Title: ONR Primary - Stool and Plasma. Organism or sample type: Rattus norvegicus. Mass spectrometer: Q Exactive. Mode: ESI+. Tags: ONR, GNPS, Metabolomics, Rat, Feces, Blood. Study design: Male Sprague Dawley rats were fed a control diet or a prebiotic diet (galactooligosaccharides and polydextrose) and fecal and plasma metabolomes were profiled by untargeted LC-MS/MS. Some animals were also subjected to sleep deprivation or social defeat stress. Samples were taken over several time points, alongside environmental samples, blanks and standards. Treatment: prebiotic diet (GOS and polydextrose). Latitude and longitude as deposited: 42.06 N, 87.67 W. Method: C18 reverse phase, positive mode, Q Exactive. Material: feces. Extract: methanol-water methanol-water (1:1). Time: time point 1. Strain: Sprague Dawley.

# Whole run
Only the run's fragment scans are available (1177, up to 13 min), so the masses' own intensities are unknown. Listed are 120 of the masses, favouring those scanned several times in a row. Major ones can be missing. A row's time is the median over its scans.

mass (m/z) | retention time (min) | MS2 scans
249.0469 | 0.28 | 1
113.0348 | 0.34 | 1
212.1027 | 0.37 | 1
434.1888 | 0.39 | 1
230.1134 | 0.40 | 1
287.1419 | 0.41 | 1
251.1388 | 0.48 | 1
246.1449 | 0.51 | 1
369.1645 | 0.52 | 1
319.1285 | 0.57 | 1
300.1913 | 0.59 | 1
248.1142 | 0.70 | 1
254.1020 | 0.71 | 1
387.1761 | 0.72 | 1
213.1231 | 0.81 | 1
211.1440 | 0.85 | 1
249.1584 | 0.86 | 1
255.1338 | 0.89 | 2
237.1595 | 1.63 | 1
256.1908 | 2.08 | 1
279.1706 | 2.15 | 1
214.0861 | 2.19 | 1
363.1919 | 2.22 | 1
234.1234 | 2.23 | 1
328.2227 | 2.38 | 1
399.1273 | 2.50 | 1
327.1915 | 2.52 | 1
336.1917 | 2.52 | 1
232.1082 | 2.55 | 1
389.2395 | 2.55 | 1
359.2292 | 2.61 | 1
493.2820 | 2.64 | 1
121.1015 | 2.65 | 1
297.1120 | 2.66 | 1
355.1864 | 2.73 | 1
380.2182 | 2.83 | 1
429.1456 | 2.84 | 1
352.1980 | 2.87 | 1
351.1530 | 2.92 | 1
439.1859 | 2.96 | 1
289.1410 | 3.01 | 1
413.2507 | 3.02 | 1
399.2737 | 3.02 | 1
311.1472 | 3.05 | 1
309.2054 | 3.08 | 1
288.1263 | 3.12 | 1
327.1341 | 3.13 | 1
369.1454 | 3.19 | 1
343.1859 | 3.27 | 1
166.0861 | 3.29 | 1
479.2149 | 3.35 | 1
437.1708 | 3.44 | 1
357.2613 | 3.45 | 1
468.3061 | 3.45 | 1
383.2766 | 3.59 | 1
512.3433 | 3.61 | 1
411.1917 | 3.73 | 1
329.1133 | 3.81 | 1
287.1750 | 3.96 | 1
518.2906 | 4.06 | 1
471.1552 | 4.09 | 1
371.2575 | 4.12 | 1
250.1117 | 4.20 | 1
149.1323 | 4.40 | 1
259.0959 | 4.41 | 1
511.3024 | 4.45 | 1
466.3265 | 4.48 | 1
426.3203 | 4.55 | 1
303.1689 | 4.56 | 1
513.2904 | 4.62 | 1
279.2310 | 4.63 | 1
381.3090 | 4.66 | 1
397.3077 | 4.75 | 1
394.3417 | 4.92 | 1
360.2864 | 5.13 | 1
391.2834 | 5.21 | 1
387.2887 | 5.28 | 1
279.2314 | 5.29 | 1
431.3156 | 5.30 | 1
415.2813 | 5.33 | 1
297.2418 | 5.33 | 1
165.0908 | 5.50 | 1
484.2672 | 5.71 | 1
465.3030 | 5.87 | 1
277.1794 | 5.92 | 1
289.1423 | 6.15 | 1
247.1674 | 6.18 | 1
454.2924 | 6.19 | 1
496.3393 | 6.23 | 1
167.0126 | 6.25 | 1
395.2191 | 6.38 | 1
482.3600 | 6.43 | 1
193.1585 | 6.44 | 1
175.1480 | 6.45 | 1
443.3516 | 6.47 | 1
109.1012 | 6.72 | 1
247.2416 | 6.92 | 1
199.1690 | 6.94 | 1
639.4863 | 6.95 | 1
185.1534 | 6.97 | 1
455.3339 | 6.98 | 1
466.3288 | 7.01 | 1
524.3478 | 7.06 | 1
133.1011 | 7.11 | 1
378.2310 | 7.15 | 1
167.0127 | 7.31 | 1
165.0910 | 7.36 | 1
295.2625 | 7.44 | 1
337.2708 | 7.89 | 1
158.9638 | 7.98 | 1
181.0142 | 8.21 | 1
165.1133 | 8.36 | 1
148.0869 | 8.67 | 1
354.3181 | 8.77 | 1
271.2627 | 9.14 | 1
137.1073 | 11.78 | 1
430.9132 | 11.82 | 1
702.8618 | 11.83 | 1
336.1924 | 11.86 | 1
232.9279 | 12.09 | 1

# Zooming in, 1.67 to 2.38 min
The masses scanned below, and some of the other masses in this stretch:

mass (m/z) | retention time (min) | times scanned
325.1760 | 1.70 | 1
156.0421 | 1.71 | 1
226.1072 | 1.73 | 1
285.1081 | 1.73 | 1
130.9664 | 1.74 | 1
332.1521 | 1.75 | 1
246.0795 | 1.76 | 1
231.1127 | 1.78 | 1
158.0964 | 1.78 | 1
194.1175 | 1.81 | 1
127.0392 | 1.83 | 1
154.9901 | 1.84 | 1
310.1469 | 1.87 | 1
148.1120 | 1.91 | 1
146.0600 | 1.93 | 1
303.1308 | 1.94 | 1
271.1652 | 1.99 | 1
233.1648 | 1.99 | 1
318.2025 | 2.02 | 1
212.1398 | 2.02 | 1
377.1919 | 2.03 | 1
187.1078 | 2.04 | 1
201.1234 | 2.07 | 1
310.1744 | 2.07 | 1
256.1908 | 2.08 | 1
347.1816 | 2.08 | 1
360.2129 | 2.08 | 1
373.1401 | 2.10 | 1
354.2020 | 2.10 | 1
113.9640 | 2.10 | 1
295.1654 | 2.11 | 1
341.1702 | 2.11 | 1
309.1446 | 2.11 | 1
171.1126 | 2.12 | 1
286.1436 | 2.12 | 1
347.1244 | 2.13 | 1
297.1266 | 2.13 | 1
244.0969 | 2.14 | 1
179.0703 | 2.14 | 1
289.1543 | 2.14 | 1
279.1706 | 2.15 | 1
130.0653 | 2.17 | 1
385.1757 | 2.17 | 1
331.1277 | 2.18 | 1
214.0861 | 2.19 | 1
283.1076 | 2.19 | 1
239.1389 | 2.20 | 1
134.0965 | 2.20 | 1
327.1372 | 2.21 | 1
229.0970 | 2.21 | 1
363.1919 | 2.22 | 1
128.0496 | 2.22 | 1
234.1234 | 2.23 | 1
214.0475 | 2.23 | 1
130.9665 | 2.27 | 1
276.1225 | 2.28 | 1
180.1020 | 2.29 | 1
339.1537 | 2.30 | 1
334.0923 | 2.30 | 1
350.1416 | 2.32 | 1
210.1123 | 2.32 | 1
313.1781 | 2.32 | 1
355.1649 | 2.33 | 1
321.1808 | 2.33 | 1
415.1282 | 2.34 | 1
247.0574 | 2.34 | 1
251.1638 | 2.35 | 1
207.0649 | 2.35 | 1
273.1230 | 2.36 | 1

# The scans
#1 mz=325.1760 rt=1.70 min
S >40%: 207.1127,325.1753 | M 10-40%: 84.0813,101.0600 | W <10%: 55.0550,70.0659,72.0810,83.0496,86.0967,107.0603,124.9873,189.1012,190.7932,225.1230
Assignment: Best ion formula, uncertain: C16H25N2O5+. A better scan would help confirm this.
Assigned peaks:
- 325.1753: precursor
- 225.1230: C11H17N2O3+
- 207.1127: C11H15N2O2+
- 107.0603: C6H7N2+
- 101.0600: C5H9O2+
- 86.0967: C5H12N+
- 84.0813: C5H10N+
- 83.0496: C5H7O+
- 72.0810: C4H10N+
- 70.0659: C4H8N+
- 55.0550: C4H7+

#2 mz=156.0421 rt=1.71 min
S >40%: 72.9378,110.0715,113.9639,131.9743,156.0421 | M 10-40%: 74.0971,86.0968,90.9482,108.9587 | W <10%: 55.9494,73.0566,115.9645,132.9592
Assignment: Not annotated.

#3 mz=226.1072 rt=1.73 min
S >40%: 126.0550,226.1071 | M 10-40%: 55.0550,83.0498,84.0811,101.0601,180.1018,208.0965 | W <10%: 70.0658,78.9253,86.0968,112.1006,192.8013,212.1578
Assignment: C11H16NO4+; most likely C11H15NO4 as [M+H]+. No structure assigned.
Assigned peaks:
- 226.1071: precursor
- 208.0965: C11H14NO3+
- 180.1018: C10H14NO2+
- 126.0550: C6H8NO2+
- 101.0601: C5H9O2+
- 86.0968: C5H12N+
- 84.0811: C5H10N+
- 83.0498: C5H7O+
- 70.0658: C4H8N+
- 55.0550: C4H7+
Candidates for C11H15NO4 [M+H]+, with the chance of each:
- 5-(3-hydroxy-2-methyl-4-oxo-1-pyridinyl)pentanoic acid, Cc1c(O)c(=O)ccn1CCCCC(=O)O 0.17
- Cc1cc(O)cc(=O)n1CCCCC(=O)O (in silico) 0.06
- none of these 0.77

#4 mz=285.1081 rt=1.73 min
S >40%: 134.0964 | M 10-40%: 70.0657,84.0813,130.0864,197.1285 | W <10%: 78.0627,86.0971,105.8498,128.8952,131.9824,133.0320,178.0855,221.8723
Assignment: Candidate ion formulas, none certain: C12H17N2O6+ 0.79. The first would be C12H16N2O6 as [M+H]+. If C12H17N2O6+: fragment formulas: 197.1285 C10H17N2O2+, 134.0964 C9H12N+, 130.0864 C6H12NO2+, 86.0971 C5H12N+, 84.0813 C5H10N+, 70.0657 C4H8N+.

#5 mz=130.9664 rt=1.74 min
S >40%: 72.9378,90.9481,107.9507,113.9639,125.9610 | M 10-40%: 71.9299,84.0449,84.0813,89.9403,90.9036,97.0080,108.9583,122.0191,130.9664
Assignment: Reads as inorganic or metal-containing ion.

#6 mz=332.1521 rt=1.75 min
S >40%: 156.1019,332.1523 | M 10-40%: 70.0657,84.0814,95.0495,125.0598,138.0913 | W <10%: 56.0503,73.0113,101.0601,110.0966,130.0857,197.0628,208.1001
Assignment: Best ion formula, uncertain: C15H26NO5S+.
Assigned peaks:
- 332.1523: precursor
- 208.1001: C8H18NO3S+
- 197.0628: C10H13O2S+
- 156.1019: C8H14NO2+
- 138.0913: C8H12NO+
- 130.0857: C6H12NO2+
- 125.0598: C7H9O2+
- 110.0966: C7H12N+
- 101.0601: C5H9O2+
- 95.0495: C6H7O+
- 84.0814: C5H10N+
- 73.0113: C3H5S+
- 70.0657: C4H8N+
- 56.0503: C3H6N+

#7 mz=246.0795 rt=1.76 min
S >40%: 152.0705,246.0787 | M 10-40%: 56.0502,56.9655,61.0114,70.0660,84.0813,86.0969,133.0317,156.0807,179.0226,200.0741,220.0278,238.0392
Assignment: Candidate ion formulas, none certain: C10H16NO4S+ 0.76. The first would be C10H15NO4S as [M+H]+. If C10H16NO4S+: assigned product ions: 200.0741 C9H14NO2S+, 152.0705 C8H10NO2+, 133.0317 C5H9O2S+, 86.0969 C5H12N+, 84.0813 C5H10N+, 70.0660 C4H8N+, 61.0114 C2H5S+, 56.0502 C3H6N+. Mass differences fit CH2O2 to 200.0741.

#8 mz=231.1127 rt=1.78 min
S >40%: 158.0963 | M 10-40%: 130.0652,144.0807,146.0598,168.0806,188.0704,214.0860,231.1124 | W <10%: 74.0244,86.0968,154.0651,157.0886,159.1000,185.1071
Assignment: Level 2: Tetrahydroharman-3-carboxylic acid | C13H14N2O2 | [M+H]+ | CC1NC(C(=O)O)Cc2c1[nH]c1ccccc21.
Assigned peaks:
- 231.1124: precursor
- 214.0860: C13H12NO2+
- 188.0704: C11H10NO2+
- 185.1071: C12H13N2+
- 168.0806: C12H10N+
- 158.0963: C11H12N+
- 154.0651: C11H8N+
- 146.0598: C9H8NO+
- 144.0807: C10H10N+
- 130.0652: C9H8N+ indolylmethyl (quinolinium)
- 74.0244: C2H4NO2+

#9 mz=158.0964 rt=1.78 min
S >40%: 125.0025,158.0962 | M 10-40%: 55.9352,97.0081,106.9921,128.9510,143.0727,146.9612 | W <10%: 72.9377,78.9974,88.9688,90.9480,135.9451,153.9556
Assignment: The ion is C11H12N+. Possibly formed in the source. Some main peaks are unassigned, so the spectrum may be mixed.

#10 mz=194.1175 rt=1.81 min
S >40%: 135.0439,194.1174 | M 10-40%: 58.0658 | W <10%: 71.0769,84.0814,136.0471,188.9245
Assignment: C11H16NO2+; most likely C11H16NO2 as [M]+. No structure assigned.
Assigned peaks:
- 194.1174: precursor
- 135.0439: C8H7O2+
- 84.0814: C5H10N+
- 58.0658: C3H8N+
Candidates for C11H16NO2 [M]+, with the chance of each:
- (4-carboxyphenyl)methyl-trimethylazanium, C[N+](C)(C)Cc1ccc(C(=O)O)cc1 0.48
- (3-carboxyphenyl)methyl-trimethylazanium, C[N+](C)(C)Cc1cccc(C(=O)O)c1 0.03
- none of these 0.49

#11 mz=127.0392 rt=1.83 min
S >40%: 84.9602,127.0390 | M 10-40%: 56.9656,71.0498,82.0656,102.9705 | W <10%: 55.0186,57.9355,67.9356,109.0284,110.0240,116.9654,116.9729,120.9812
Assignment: The ion is C6H7O3+. A better scan would help confirm this.

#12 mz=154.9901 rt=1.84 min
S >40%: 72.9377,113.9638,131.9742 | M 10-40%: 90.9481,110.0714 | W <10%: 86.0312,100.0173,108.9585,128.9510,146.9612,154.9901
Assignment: Reads as inorganic or metal-containing ion.

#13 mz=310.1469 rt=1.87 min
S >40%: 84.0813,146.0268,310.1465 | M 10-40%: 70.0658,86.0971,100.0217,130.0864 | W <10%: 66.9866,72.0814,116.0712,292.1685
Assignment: Candidate ion formulas, none certain: C16H24NO3S+ 0.89. The first would be C16H23NO3S as [M+H]+. If C16H24NO3S+: fragments: 146.0268 C5H8NO2S+, 130.0864 C6H12NO2+, 116.0712 C5H10NO2+, 100.0217 C4H6NS+, 86.0971 C5H12N+, 84.0813 C5H10N+, 72.0814 C4H10N+, 70.0658 C4H8N+.

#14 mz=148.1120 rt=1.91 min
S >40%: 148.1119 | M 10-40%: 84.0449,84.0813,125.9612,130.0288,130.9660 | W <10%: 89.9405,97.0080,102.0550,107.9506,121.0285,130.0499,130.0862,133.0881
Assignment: Best ion formula, uncertain: C10H14N+. This spectrum alone may not be enough to confirm it.

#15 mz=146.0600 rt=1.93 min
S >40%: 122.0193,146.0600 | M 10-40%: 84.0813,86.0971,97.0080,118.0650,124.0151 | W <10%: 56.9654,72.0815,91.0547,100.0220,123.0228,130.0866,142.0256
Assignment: Best ion formula, uncertain: C9H8NO+. Possibly formed in the source. Some main peaks are unassigned, so the spectrum may be mixed.

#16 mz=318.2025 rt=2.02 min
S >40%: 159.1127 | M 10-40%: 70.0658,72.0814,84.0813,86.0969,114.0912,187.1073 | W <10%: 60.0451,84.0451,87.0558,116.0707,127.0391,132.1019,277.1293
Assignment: C14H28N3O5+; most likely C14H27N3O5 as [M+H]+. No structure assigned. Class: Carboxylic acids and derivatives.
Assigned peaks:
- 187.1073: C8H15N2O3+
- 159.1127: C7H15N2O2+
- 132.1019: C6H14NO2+
- 127.0391: C6H7O3+
- 116.0707: C5H10NO2+
- 114.0912: C6H12NO+
- 87.0558: C3H7N2O+
- 86.0969: C5H12N+
- 84.0813: C5H10N+
- 84.0451: C4H6NO+
- 72.0814: C4H10N+
- 70.0658: C4H8N+
- 60.0451: C2H6NO+
Candidates for C14H27N3O5 [M+H]+, with the chance of each:
- Ser-Val-Ile, CCC(C)C(NC(=O)C(NC(=O)C(N)CO)C(C)C)C(=O)O 0.20
- Ser-Val-Leu, CC(C)CC(NC(=O)C(NC(=O)C(N)CO)C(C)C)C(=O)O 0.15
- Ser-Leu-Val, CC(C)CC(NC(=O)C(N)CO)C(=O)NC(C(=O)O)C(C)C 0.07
- none of these 0.58

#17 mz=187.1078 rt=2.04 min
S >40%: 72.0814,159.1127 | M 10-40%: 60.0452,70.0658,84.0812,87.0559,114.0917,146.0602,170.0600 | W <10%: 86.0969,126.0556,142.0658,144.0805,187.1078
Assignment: The ion is C8H15N2O3+. Class: Carboxylic acids and derivatives.
Assigned peaks:
- 187.1078: precursor
- 159.1127: C7H15N2O2+
- 126.0556: C6H8NO2+
- 114.0917: C6H12NO+
- 87.0559: C3H7N2O+
- 86.0969: C5H12N+
- 84.0812: C5H10N+
- 72.0814: C4H10N+
- 70.0658: C4H8N+
- 60.0452: C2H6NO+
Candidates for C8H14N2O3 [M+H]+, with the chance of each:
- 3-(hydroxymethyl)-6-propan-2-ylpiperazine-2,5-dione, CC(C)C1NC(=O)C(CO)NC1=O 0.33
- none of these 0.67

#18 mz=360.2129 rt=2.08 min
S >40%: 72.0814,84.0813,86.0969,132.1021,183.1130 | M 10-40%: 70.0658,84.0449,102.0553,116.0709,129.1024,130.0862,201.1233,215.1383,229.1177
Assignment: Tentatively Glu-Val-Ile, CCC(C)C(NC(=O)C(NC(=O)C(N)CCC(=O)O)C(C)C)C(=O)O or a related isomer (C16H29N3O6, [M+H]+).
Assigned peaks:
- 229.1177: C10H17N2O4+
- 201.1233: C9H17N2O3+
- 183.1130: C9H15N2O2+
- 132.1021: C6H14NO2+
- 130.0862: C6H12NO2+
- 129.1024: C6H13N2O+
- 116.0709: C5H10NO2+
- 102.0553: C4H8NO2+
- 86.0969: C5H12N+
- 84.0813: C5H10N+
- 84.0449: C4H6NO+
- 72.0814: C4H10N+
- 70.0658: C4H8N+
Candidates for C16H29N3O6 [M+H]+, with the chance of each:
- Glu-Val-Ile, CCC(C)C(NC(=O)C(NC(=O)C(N)CCC(=O)O)C(C)C)C(=O)O 0.25
- Glu-Val-Leu, CC(C)CC(NC(=O)C(NC(=O)C(N)CCC(=O)O)C(C)C)C(=O)O 0.13
- none of these 0.62

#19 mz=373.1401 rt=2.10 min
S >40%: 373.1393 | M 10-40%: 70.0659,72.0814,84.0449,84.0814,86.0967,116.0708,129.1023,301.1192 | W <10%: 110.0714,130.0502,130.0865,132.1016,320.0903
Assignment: Candidate ion formulas, none certain: C19H21N2O6+ 0.20. Low-mass fragments fit 130.0865 C6H12NO2+, 130.0502 C5H8NO3+, 129.1023 C6H13N2O+, 116.0708 C5H10NO2+, 110.0714 C5H8N3+, 86.0967 C5H12N+, 84.0814 C5H10N+, 84.0449 C4H6NO+, 72.0814 C4H10N+, 70.0659 C4H8N+. Possible markers: 110.0714 (histidine immonium), 86.0967 (leucine or isoleucine immonium), 84.0814 (lysine or pipecolate immonium).

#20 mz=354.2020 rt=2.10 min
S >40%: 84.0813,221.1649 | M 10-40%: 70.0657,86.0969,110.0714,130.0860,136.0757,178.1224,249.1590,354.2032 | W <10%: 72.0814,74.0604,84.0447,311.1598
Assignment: Best ion formula, uncertain: C17H28N3O5+. Another ion of the same compound would help confirm this.
Assigned peaks:
- 354.2032: precursor
- 311.1598: C15H23N2O5+
- 249.1590: C14H21N2O2+
- 221.1649: C13H21N2O+
- 178.1224: C11H16NO+
- 136.0757: C8H10NO+
- 130.0860: C6H12NO2+
- 110.0714: C5H8N3+
- 86.0969: C5H12N+
- 84.0813: C5H10N+
- 84.0447: C4H6NO+
- 74.0604: C3H8NO+
- 72.0814: C4H10N+
- 70.0657: C4H8N+

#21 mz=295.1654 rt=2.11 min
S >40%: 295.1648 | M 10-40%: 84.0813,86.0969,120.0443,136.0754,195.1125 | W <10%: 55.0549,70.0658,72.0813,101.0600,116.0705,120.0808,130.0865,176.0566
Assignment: The ion is C15H23N2O4+.
Assigned peaks:
- 295.1648: precursor
- 195.1125: C10H15N2O2+
- 136.0754: C8H10NO+
- 130.0865: C6H12NO2+
- 120.0808: C8H10N+
- 120.0443: C7H6NO+
- 116.0705: C5H10NO2+
- 101.0600: C5H9O2+
- 86.0969: C5H12N+
- 84.0813: C5H10N+
- 72.0813: C4H10N+
- 70.0658: C4H8N+
- 55.0549: C4H7+

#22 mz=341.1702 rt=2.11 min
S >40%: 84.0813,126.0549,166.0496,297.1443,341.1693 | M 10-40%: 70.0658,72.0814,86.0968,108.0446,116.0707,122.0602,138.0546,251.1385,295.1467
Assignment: Best ion formula, uncertain: C16H25N2O6+. Another ion of the same compound would help confirm this.
Assigned peaks:
- 341.1693: precursor
- 297.1443: C14H21N2O5+
- 251.1385: C13H19N2O3+
- 166.0496: C8H8NO3+
- 138.0546: C7H8NO2+
- 126.0549: C6H8NO2+
- 122.0602: C7H8NO+
- 116.0707: C5H10NO2+
- 108.0446: C6H6NO+
- 86.0968: C5H12N+
- 84.0813: C5H10N+
- 72.0814: C4H10N+
- 70.0658: C4H8N+

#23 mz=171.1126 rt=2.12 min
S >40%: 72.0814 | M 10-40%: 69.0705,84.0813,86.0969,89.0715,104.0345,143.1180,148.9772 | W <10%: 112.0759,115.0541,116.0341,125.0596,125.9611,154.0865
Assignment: The ion is C8H15N2O2+.
Assigned peaks:
- 154.0865: C8H12NO2+
- 143.1180: C7H15N2O+
- 125.0596: C7H9O2+
- 112.0759: C6H10NO+
- 89.0715: C3H9N2O+
- 86.0969: C5H12N+
- 84.0813: C5H10N+
- 72.0814: C4H10N+
- 69.0705: C5H9+

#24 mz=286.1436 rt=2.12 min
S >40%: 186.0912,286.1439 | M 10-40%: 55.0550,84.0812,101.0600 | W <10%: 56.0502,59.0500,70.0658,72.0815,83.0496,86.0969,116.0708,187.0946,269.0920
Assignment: The ion is C17H20NO3+.
Assigned peaks:
- 286.1439: precursor
- 186.0912: C12H12NO+
- 101.0600: C5H9O2+
- 86.0969: C5H12N+
- 84.0812: C5H10N+
- 83.0496: C5H7O+
- 72.0815: C4H10N+
- 70.0658: C4H8N+
- 55.0550: C4H7+

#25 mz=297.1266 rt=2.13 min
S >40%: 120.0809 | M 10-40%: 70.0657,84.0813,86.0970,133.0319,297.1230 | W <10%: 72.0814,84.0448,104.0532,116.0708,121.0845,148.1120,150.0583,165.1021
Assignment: [M+H]+ of C14H20N2O3S. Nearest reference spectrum H-Phe-Met-OH, OC(=O)C(CCSC)NC(=O)C(N)Cc1ccccc1; the fit is partial, so an isomer is as likely.
Assigned peaks:
- 150.0583: C5H12NO2S+
- 133.0319: C5H9O2S+
- 120.0809: C8H10N+
- 104.0532: C4H10NS+
- 86.0970: C5H12N+
- 84.0813: C5H10N+
- 72.0814: C4H10N+
- 70.0657: C4H8N+

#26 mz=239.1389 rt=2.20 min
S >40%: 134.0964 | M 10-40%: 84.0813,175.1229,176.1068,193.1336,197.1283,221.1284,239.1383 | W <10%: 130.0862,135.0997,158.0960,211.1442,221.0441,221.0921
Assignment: C12H19N2O3+; most likely C12H18N2O3 as [M+H]+. No structure assigned.
Assigned peaks:
- 239.1383: precursor
- 221.1284: C12H17N2O2+
- 197.1283: C10H17N2O2+
- 193.1336: C11H17N2O+
- 176.1068: C11H14NO+
- 175.1229: C11H15N2+
- 158.0960: C11H12N+
- 134.0964: C9H12N+
- 130.0862: C6H12NO2+
- 84.0813: C5H10N+
Candidates for C12H18N2O3 [M+H]+, with the chance of each:
- CC(=O)NC(CCCCn1cccc1)C(=O)O (in silico) 0.13
- CC(=O)c1cccn1CCCCC(N)C(=O)O (in silico) 0.06
- none of these 0.81

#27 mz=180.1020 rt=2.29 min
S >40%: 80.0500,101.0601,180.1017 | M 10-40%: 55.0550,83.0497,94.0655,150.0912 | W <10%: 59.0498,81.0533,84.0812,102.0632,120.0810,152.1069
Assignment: The ion is C10H14NO2+.
Assigned peaks:
- 180.1017: precursor
- 150.0912: C9H12NO+
- 120.0810: C8H10N+
- 101.0601: C5H9O2+
- 94.0655: C6H8N+
- 83.0497: C5H7O+
- 80.0500: C5H6N+
- 59.0498: C3H7O+
- 55.0550: C4H7+

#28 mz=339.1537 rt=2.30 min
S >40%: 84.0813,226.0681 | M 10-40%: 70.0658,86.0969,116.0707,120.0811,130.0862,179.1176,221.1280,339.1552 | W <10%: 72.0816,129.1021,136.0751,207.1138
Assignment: Low-mass fragments fit 130.0862 C6H12NO2+, 120.0811 C8H10N+, 116.0707 C5H10NO2+, 86.0969 C5H12N+, 84.0813 C5H10N+, 72.0816 C4H10N+, 70.0658 C4H8N+. Possible markers: 86.0969 (leucine or isoleucine immonium), 84.0813 (lysine or pipecolate immonium), 70.0658 (proline immonium).

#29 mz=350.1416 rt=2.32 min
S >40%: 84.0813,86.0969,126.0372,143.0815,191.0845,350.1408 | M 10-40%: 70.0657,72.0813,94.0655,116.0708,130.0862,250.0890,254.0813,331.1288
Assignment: Low-mass fragments fit 143.0815 C6H11N2O2+, 116.0708 C5H10NO2+, 94.0655 C6H8N+, 86.0969 C5H12N+, 84.0813 C5H10N+, 72.0813 C4H10N+, 70.0657 C4H8N+. Possible markers: 86.0969 (leucine or isoleucine immonium), 84.0813 (lysine or pipecolate immonium), 70.0657 (proline immonium).

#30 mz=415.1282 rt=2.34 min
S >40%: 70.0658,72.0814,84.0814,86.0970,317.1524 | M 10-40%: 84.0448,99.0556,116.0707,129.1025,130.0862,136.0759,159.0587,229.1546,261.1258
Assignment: [M+H]+ of C14H27N2O8PS, probably CCC(=O)SCCNC(=O)CCNC(=O)C(O)C(C)(C)COP(=O)(O)O. A better scan would help confirm this.
Assigned peaks:
- 317.1524: C14H25N2O4S+
- 261.1258: C12H22O4P+
- 229.1546: C11H21N2O3+
- 159.0587: C6H11N2OS+
- 136.0759: C8H10NO+
- 130.0862: C6H12NO2+
- 129.1025: C6H13N2O+
- 116.0707: C5H10NO2+
- 99.0556: C4H7N2O+
- 86.0970: C5H12N+
- 84.0814: C5H10N+
- 84.0448: C4H6NO+
- 72.0814: C4H10N+
- 70.0658: C4H8N+
Candidates for C14H27N2O8PS [M+H]+, with the chance of each:
- CCC(=O)SCCNC(=O)CCNC(=O)C(O)C(C)(C)COP(=O)(O)O 0.70
- none of these 0.30

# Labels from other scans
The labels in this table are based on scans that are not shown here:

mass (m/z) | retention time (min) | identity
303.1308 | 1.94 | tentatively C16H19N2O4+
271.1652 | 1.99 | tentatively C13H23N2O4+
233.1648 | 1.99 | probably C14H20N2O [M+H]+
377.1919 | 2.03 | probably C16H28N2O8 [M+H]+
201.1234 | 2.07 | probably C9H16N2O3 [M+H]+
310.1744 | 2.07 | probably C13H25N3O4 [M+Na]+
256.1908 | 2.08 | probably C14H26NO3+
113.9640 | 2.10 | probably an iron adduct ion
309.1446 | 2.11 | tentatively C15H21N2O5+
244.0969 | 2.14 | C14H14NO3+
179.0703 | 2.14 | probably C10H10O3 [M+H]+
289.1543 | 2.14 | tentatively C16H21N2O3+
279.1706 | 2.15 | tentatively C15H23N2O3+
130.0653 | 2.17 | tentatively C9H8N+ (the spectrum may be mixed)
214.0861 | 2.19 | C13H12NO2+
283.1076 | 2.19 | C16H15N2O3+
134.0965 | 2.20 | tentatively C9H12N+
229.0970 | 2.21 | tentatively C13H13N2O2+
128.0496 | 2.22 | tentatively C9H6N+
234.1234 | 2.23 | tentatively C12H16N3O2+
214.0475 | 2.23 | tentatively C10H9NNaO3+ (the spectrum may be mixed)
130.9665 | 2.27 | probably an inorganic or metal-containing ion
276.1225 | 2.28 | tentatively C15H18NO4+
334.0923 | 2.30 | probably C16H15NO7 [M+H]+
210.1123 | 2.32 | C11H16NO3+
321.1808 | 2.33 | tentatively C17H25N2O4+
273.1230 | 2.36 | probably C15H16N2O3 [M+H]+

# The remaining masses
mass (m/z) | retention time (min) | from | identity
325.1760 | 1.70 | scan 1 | tentatively C16H25N2O5+
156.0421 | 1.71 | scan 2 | unknown
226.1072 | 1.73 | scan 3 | probably C11H15NO4 [M+H]+
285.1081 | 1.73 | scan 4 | unknown
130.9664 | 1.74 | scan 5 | probably an inorganic or metal-containing ion
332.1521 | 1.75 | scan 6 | tentatively C15H26NO5S+
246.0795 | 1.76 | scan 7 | unknown
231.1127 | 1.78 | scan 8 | putatively Tetrahydroharman-3-carboxylic acid, C13H14N2O2 [M+H]+
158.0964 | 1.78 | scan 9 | probably C11H12N+ (the spectrum may be mixed)
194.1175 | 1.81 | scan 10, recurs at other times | probably C11H16NO2 [M]+ (perhaps background, or a peak's tail)
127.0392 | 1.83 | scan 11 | probably C6H7O3+
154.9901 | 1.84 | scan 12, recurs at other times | probably an inorganic or metal-containing ion (perhaps background, or a peak's tail)
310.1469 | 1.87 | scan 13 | unknown
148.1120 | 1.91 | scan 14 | tentatively C10H14N+
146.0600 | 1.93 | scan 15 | tentatively C9H8NO+ (the spectrum may be mixed)
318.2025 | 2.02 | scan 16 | probably C14H27N3O5 [M+H]+
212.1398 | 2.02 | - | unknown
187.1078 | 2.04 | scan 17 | C8H15N2O3+
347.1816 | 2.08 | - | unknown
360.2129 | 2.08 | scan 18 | tentatively Glu-Val-Ile or an isomer, C16H29N3O6 [M+H]+
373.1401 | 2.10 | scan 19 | unknown
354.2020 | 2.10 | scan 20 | tentatively C17H28N3O5+
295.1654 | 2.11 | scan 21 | C15H23N2O4+
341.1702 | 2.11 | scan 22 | tentatively C16H25N2O6+
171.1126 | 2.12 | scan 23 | C8H15N2O2+
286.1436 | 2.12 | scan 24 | C17H20NO3+
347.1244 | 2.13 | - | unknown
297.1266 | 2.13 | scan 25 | tentatively H-Phe-Met-OH or an isomer, C14H20N2O3S [M+H]+
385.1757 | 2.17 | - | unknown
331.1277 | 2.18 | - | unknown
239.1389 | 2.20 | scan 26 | probably C12H18N2O3 [M+H]+
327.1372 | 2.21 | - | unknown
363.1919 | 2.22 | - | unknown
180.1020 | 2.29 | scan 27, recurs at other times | C10H14NO2+ (perhaps background, or a peak's tail)
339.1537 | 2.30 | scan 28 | unknown
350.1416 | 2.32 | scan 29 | unknown
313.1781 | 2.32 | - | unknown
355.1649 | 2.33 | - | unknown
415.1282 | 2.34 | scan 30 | likely CCC(=O)SCCNC(=O)CCNC(=O)C(O)C(C)(C)COP(=O)(O)O, C14H27N2O8PS [M+H]+
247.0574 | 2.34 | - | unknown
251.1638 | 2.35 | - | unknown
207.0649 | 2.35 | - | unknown